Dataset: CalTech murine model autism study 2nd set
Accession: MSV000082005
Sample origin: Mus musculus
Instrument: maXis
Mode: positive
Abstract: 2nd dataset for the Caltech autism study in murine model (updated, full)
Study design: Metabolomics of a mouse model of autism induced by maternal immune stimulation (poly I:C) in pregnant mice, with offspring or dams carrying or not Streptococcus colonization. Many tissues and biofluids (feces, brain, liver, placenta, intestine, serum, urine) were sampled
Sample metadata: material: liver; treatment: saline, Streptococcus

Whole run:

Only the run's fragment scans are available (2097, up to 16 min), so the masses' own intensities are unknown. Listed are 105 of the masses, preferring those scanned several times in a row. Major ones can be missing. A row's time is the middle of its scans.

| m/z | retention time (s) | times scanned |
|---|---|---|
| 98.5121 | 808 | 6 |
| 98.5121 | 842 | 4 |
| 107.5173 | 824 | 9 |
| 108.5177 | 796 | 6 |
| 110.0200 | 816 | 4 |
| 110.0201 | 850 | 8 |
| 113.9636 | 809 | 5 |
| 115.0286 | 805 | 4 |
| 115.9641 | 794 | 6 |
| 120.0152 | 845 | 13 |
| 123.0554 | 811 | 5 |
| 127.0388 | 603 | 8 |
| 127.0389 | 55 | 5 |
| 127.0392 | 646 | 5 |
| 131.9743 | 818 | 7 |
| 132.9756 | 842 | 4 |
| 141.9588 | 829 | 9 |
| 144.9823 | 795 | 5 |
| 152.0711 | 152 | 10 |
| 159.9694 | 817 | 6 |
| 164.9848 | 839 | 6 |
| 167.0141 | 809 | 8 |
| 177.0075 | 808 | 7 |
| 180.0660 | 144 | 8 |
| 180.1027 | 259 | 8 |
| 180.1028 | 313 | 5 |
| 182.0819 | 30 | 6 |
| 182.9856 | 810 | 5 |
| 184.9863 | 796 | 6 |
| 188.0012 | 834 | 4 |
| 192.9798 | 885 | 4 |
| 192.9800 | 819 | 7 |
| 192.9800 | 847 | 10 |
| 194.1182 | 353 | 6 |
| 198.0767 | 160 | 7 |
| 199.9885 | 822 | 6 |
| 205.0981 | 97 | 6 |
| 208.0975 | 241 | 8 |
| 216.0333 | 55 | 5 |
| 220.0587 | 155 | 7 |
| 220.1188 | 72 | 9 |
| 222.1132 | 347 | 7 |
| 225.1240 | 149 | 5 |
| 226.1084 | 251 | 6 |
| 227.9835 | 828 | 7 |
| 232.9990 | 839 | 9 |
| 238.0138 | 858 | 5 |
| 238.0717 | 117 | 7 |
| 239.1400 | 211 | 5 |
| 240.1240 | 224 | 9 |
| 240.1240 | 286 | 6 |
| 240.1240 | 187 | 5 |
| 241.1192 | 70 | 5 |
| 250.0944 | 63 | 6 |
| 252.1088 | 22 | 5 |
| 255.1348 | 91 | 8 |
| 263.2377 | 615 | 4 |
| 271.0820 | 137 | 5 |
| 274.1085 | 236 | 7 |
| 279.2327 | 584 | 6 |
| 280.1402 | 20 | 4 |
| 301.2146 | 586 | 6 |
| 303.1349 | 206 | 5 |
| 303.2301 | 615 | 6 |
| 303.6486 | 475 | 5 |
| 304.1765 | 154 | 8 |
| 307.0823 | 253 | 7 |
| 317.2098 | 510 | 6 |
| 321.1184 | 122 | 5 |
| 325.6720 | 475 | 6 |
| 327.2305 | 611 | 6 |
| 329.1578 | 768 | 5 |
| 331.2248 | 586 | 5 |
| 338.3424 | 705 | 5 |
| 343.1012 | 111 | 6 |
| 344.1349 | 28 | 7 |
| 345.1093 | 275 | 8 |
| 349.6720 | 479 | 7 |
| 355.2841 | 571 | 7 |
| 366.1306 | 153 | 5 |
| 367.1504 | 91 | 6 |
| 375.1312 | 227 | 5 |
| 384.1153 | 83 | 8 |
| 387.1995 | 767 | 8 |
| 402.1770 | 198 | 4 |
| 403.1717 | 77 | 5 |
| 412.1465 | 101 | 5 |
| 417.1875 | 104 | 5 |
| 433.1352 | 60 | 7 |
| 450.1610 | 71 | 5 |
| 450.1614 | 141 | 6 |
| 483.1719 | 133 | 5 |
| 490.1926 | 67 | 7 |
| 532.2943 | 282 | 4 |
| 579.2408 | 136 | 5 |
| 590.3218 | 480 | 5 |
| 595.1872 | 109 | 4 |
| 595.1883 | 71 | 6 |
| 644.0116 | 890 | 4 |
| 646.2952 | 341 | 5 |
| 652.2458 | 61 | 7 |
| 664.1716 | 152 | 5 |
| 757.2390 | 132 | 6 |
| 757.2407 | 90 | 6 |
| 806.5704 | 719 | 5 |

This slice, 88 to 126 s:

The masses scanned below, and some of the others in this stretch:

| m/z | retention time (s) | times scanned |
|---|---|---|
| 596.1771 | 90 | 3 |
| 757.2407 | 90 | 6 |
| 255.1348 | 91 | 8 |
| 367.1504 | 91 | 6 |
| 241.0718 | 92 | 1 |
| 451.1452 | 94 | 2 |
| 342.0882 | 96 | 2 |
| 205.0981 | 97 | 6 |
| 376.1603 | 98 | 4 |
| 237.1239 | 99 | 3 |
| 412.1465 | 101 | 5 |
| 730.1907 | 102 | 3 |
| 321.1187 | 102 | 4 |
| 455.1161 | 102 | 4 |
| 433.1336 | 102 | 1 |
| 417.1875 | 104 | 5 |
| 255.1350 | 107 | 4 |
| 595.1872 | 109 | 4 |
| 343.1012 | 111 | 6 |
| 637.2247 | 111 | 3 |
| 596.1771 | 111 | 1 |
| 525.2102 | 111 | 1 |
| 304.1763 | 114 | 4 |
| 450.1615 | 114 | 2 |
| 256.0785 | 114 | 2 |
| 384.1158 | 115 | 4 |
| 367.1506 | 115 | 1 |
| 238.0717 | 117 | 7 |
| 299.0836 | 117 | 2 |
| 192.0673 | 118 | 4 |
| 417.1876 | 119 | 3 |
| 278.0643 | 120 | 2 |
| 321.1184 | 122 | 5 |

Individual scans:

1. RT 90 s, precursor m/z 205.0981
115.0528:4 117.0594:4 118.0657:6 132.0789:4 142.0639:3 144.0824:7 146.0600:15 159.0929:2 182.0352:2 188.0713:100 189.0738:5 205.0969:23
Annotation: [M+H]+ of Tryptophan (C11H12N2O2); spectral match. c1ccc2c(CC(N)C(=O)O)c[nH]c2c1 The spectrum does not separate it from O=C(O)CNCc1c[nH]c2ccccc12.
Peaks: 205.0969 = C11H13N2O2+ precursor; 188.0713 = C11H10NO2+ (NH3 lost); 159.0929 = C10H11N2+ (CH2O2 lost); 146.0600 = C9H8NO+ (C2H5NO lost); 118.0657 = C8H8N+ (C3H5NO2 lost)

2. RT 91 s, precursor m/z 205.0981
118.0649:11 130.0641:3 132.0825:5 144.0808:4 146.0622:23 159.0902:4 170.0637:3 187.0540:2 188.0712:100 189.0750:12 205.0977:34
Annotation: Tryptophan, C11H12N2O2, [M+H]+, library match (level 2). SMILES NC(Cc1c[nH]c2ccccc12)C(=O)O Ambiguous: O=C(O)CNCc1c[nH]c2ccccc12 fits too.
Peaks: 205.0977 = C11H13N2O2+ precursor; 188.0712 = C11H10NO2+ (NH3 lost); 144.0808 = C10H10N+ (CH3NO2 lost); 118.0649 = C8H8N+ (C3H5NO2 lost)

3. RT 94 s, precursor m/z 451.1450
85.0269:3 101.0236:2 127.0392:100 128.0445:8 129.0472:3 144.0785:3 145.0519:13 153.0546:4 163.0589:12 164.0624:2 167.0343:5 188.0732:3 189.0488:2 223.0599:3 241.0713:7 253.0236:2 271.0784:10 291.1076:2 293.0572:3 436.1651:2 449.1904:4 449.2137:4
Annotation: Tentative composition C18H27O13+.
Peaks: 241.0713 = C11H13O6+; 167.0343 = C8H7O4+; 127.0392 = C6H7O3+
Ranked candidates for C18H26O13 [M+H]+: Cc1occc(=O)c1OC1OC(CO)C(OC2OC(CO)C(O)C(O)C2O)C(O)C1O 0.14; Cc1occc(=O)c1OC1OC(CO)C(O)C(OCC2OC(O)C(O)C(O)C2O)C1O 0.03; other 0.83

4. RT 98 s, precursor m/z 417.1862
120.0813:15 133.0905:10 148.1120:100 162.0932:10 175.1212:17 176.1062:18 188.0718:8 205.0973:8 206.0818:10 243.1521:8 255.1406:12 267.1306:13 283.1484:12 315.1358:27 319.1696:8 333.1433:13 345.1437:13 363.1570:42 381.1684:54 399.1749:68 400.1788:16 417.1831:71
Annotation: Precursor loses H2O to 399.1749, 3 H2O to 363.1570. Small ions: 148.1120 C10H14N+, 120.0813 C8H10N+. Often a marker: 120.0813 (phenylalanine immonium); isomers are possible.

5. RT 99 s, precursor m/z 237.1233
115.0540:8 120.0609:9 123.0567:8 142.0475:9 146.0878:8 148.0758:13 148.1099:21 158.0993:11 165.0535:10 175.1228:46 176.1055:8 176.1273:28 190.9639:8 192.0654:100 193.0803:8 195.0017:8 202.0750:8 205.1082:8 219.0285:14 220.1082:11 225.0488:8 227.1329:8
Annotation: Ion C12H17N2O3+, likely [M+H]+ of C12H16N2O3; structure open.
Peaks: 192.0654 = C10H10NO3+ (C2H7N lost); 175.1228 = C11H15N2+ (CH2O3 lost); 148.0758 = C9H10NO+ (C3H7NO2 lost); 123.0567 = C6H7N2O+; 115.0540 = C9H7+

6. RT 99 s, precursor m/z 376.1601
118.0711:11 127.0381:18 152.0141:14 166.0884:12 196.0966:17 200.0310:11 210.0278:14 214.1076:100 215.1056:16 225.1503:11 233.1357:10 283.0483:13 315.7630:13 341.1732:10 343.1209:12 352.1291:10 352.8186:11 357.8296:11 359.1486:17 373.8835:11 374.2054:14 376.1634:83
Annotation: Precursor loses C6H10O5 to 214.1076, C6H12O6 to 196.0966.

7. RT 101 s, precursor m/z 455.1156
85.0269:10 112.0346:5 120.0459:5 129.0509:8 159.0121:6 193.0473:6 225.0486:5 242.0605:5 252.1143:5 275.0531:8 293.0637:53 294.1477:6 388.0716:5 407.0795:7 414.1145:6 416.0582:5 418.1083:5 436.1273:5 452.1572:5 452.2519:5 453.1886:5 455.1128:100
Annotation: Precursor loses C6H10O5 to 293.0637, C6H12O6 to 275.0531.

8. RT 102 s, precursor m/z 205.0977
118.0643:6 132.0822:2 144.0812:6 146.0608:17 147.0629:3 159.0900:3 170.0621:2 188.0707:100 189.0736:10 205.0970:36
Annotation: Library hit: Tryptophan; C11H12N2O2; [M+H]+; NC(Cc1c[nH]c2ccccc12)C(=O)O. The isomer O=C(O)CNCc1c[nH]c2ccccc12 fits about as well.
Peaks: 205.0970 = C11H13N2O2+ precursor; 188.0707 = C11H10NO2+ (NH3 lost); 146.0608 = C9H8NO+ (C2H5NO lost); 144.0812 = C10H10N+ (CH3NO2 lost); 132.0822 = C9H10N+ (C2H3NO2 lost); 118.0643 = C8H8N+ (C3H5NO2 lost)

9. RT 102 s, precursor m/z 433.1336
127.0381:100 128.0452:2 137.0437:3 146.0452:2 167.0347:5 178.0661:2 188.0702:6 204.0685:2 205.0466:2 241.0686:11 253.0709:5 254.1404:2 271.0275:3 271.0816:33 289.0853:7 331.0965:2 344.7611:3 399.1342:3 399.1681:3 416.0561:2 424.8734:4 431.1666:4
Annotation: Tentative composition C18H25O12+.
Peaks: 271.0816 = C12H15O7+; 253.0709 = C12H13O6+; 167.0347 = C8H7O4+; 127.0381 = C6H7O3+

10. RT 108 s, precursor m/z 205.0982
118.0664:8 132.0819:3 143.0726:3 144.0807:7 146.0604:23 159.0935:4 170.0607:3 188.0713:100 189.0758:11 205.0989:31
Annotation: C11H12N2O2, seen as [M+H]+. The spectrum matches Tryptophan, NC(Cc1c[nH]c2ccccc12)C(=O)O (MSI level 2). Could also be O=C(O)CNCc1c[nH]c2ccccc12.
Peaks: 205.0989 = C11H13N2O2+ precursor; 188.0713 = C11H10NO2+ (NH3 lost); 170.0607 = C11H8NO+ (H2O + NH3 lost); 146.0604 = C9H8NO+ (C2H5NO lost); 144.0807 = C10H10N+ (CH3NO2 lost); 132.0819 = C9H10N+ (C2H3NO2 lost); 118.0664 = C8H8N+ (C3H5NO2 lost)

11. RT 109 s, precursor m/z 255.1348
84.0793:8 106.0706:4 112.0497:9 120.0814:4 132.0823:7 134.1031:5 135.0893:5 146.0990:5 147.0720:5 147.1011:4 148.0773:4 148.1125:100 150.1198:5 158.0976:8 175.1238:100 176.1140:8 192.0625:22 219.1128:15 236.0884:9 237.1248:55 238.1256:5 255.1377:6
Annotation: Tentatively pyrraline, NC(CCCCn1c(C=O)ccc1CO)C(=O)O (C12H18N2O4, [M+H]+). Class: Carboxylic acids and derivatives.
Peaks: 237.1248 = C12H17N2O3+ (H2O lost); 219.1128 = C12H15N2O2+ (2 H2O lost); 175.1238 = C11H15N2+ (CH4O4 lost); 158.0976 = C11H12N+; 148.1125 = C10H14N+; 148.0773 = C9H10NO+; 147.1011 = C7H15O3+; 132.0823 = C9H10N+
Ranked candidates for C12H18N2O4 [M+H]+: pyrraline, NC(CCCCn1c(C=O)ccc1CO)C(=O)O 0.63; NCCCCC(C(=O)O)n1c(C=O)ccc1CO (in silico) 0.03; other 0.34

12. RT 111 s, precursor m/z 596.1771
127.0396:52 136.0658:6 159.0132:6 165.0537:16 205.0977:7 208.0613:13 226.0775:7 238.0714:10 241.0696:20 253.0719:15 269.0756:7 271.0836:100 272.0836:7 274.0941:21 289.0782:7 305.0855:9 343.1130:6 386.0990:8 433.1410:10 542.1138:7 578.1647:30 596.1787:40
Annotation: Formula candidates: C30H30NO12+ 0.79; C25H30N3O14+ 0.09. Top candidate: [M+H]+ of C30H29NO12. Assuming C30H30NO12+: assigned product ions: 578.1647 C30H28NO11+, 305.0855 C12H17O9+, 289.0782 C8H17O11+, 274.0941 C11H16NO7+, 271.0836 C12H15O7+, 253.0719 C12H13O6+, 241.0696 C11H13O6+, 238.0714 C11H12NO5+, 208.0613 C10H10NO4+, 165.0537 C9H9O3+, 127.0396 C6H7O3+. Precursor loses H2O to 578.1647.

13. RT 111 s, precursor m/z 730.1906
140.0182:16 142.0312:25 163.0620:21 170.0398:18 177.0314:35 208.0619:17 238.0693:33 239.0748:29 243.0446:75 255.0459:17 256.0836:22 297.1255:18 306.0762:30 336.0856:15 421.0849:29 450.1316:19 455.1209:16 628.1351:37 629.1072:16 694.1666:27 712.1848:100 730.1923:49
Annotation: Precursor loses H2O to 712.1848, 2 H2O to 694.1666.

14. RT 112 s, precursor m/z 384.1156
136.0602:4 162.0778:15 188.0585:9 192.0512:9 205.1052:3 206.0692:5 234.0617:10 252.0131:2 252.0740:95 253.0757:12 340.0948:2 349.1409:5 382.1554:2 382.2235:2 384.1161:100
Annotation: Level 3: C14H17N5O8 | [M+H]+ | S-N6-succinyladenosine or isomer | O=C(O)CC(Nc1ncnc2c1ncn2C1OC(CO)C(O)C1O)C(=O)O.
Peaks: 384.1161 = C14H18N5O8+ precursor; 252.0740 = C9H10N5O4+; 162.0778 = C7H8N5+; 136.0602 = C4H10NO4+

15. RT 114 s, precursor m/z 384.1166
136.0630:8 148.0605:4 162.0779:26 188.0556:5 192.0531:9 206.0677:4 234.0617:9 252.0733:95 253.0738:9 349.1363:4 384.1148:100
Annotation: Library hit: S-N6-succinyladenosine; C14H17N5O8; [M+H]+; O=C(O)CC(Nc1ncnc2c1ncn2C1OC(CO)C(O)C1O)C(=O)O.
Peaks: 384.1148 = C14H18N5O8+ precursor; 252.0733 = C9H10N5O4+ (*n1cnc2c(NC(CC(=O)O)C(=O)O)ncnc21); 192.0531 = C7H6N5O2+; 188.0556 = C7H10NO5+; 162.0779 = C7H8N5+; 148.0605 = C5H10NO4+; 136.0630 = C5H6N5+ protonated adenine

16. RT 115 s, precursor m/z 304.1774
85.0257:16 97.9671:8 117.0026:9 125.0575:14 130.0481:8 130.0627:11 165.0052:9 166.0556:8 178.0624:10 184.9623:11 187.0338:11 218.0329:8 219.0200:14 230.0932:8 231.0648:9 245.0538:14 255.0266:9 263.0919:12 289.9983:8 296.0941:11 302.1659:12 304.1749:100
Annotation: Tentative composition C15H22N5O2+. This spectrum alone may not be enough to confirm it.

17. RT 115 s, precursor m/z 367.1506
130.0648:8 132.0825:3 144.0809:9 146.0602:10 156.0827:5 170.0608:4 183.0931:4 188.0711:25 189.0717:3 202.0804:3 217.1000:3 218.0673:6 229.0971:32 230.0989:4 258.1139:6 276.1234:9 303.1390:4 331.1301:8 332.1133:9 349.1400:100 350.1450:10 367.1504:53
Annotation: [M+H]+ of C17H22N2O7; probably 1-beta-D-Glucopyranosyl-L-tryptophan, NC(Cc1cn(C2OC(CO)C(O)C(O)C2O)c2ccccc12)C(=O)O or a near isomer.
Peaks: 367.1504 = C17H23N2O7+ precursor; 349.1400 = C17H21N2O6+ (H2O lost); 332.1133 = C17H18NO6+ (H2O + NH3 lost); 331.1301 = C17H19N2O5+ (2 H2O lost); 276.1234 = C15H18NO4+ (C2H5NO3 lost); 258.1139 = C15H16NO3+; 229.0971 = C13H13N2O2+; 218.0673 = C8H12NO6+; 188.0711 = C11H10NO2+; 146.0602 = C9H8NO+; 144.0809 = C10H10N+; 130.0648 = C9H8N+

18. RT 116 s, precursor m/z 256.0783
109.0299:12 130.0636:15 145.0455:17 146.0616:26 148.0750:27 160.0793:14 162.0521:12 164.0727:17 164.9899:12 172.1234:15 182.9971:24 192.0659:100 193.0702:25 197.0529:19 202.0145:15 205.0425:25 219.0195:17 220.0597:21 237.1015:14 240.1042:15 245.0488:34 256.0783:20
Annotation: Small ions: 109.0299 C6H5O2+.

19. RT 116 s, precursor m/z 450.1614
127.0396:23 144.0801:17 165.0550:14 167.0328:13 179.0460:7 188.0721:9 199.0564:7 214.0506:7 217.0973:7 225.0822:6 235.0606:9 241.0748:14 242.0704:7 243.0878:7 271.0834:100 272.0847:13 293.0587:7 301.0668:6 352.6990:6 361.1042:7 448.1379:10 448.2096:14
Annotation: Ion C18H28NO12+, likely [M+NH4]+ of C18H24O12; structure open.
Peaks: 271.0834 = C12H15O7+; 243.0878 = C11H15O6+; 241.0748 = C14H11NO3+•; 235.0606 = C12H11O5+; 214.0506 = C12H8NO3+; 188.0721 = C11H10NO2+; 165.0550 = C9H9O3+; 127.0396 = C6H7O3+
Ranked candidates for C18H24O12 [M+NH4]+: Griselinoside, COC(=O)C1=COC(OC2OC(CO)C(O)C(O)C2O)C2C(C(=O)OC)CC(=O)C12 0.29; other 0.71

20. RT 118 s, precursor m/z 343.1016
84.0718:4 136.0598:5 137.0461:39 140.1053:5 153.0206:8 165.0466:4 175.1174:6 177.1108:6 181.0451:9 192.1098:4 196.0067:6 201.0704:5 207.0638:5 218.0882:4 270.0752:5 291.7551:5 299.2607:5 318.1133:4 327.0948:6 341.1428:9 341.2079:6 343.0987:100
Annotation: Composition C13H20NaO9+; not identified further. This ion alone may not settle the call.

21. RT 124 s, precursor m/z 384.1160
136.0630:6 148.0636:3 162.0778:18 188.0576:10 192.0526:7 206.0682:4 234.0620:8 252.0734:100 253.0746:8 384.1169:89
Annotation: [M+H]+, C14H17N5O8, O=C(O)CC(Nc1ncnc2c1ncn2C1OC(CO)C(O)C1O)C(=O)O, S-N6-succinyladenosine [level 2].
Peaks: 384.1169 = C14H18N5O8+ precursor; 252.0734 = C9H10N5O4+ (*n1cnc2c(NC(CC(=O)O)C(=O)O)ncnc21); 206.0682 = C8H8N5O2+; 192.0526 = C7H6N5O2+; 188.0576 = C8H6N5O+; 162.0778 = C7H8N5+; 136.0630 = C5H6N5+ protonated adenine

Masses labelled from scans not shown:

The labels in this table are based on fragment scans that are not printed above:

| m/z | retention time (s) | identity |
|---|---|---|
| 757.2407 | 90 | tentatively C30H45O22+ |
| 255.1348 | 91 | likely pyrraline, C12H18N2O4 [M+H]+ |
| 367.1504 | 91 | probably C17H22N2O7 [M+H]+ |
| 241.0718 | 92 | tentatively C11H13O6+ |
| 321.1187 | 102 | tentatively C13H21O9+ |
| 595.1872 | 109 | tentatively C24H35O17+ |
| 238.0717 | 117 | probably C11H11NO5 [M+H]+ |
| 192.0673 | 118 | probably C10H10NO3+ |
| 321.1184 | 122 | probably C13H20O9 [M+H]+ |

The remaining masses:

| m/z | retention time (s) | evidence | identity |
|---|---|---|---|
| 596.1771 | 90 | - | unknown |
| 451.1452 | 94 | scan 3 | tentatively C18H27O13+ |
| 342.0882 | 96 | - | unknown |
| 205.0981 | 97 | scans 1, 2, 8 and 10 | putatively Tryptophan or an isomer, C11H12N2O2 [M+H]+ |
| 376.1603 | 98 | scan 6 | unknown |
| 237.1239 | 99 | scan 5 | probably C12H16N2O3 [M+H]+ |
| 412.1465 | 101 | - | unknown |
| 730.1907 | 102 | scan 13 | unknown |
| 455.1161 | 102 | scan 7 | unknown |
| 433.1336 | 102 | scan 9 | tentatively C18H25O12+ |
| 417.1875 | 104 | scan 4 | unknown |
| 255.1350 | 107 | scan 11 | tentatively pyrraline, C12H18N2O4 [M+H]+ |
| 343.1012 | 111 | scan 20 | probably C13H20NaO9+ |
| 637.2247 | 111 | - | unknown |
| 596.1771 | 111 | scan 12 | unknown |
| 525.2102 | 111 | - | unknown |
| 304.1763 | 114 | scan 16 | tentatively C15H22N5O2+ |
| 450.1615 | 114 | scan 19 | probably C18H24O12 [M+NH4]+ |
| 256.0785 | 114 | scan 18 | unknown |
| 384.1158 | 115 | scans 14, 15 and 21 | putatively S-N6-succinyladenosine, C14H17N5O8 [M+H]+ |
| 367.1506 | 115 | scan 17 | likely 1-beta-D-Glucopyranosyl-L-tryptophan or an isomer, C17H22N2O7 [M+H]+ |
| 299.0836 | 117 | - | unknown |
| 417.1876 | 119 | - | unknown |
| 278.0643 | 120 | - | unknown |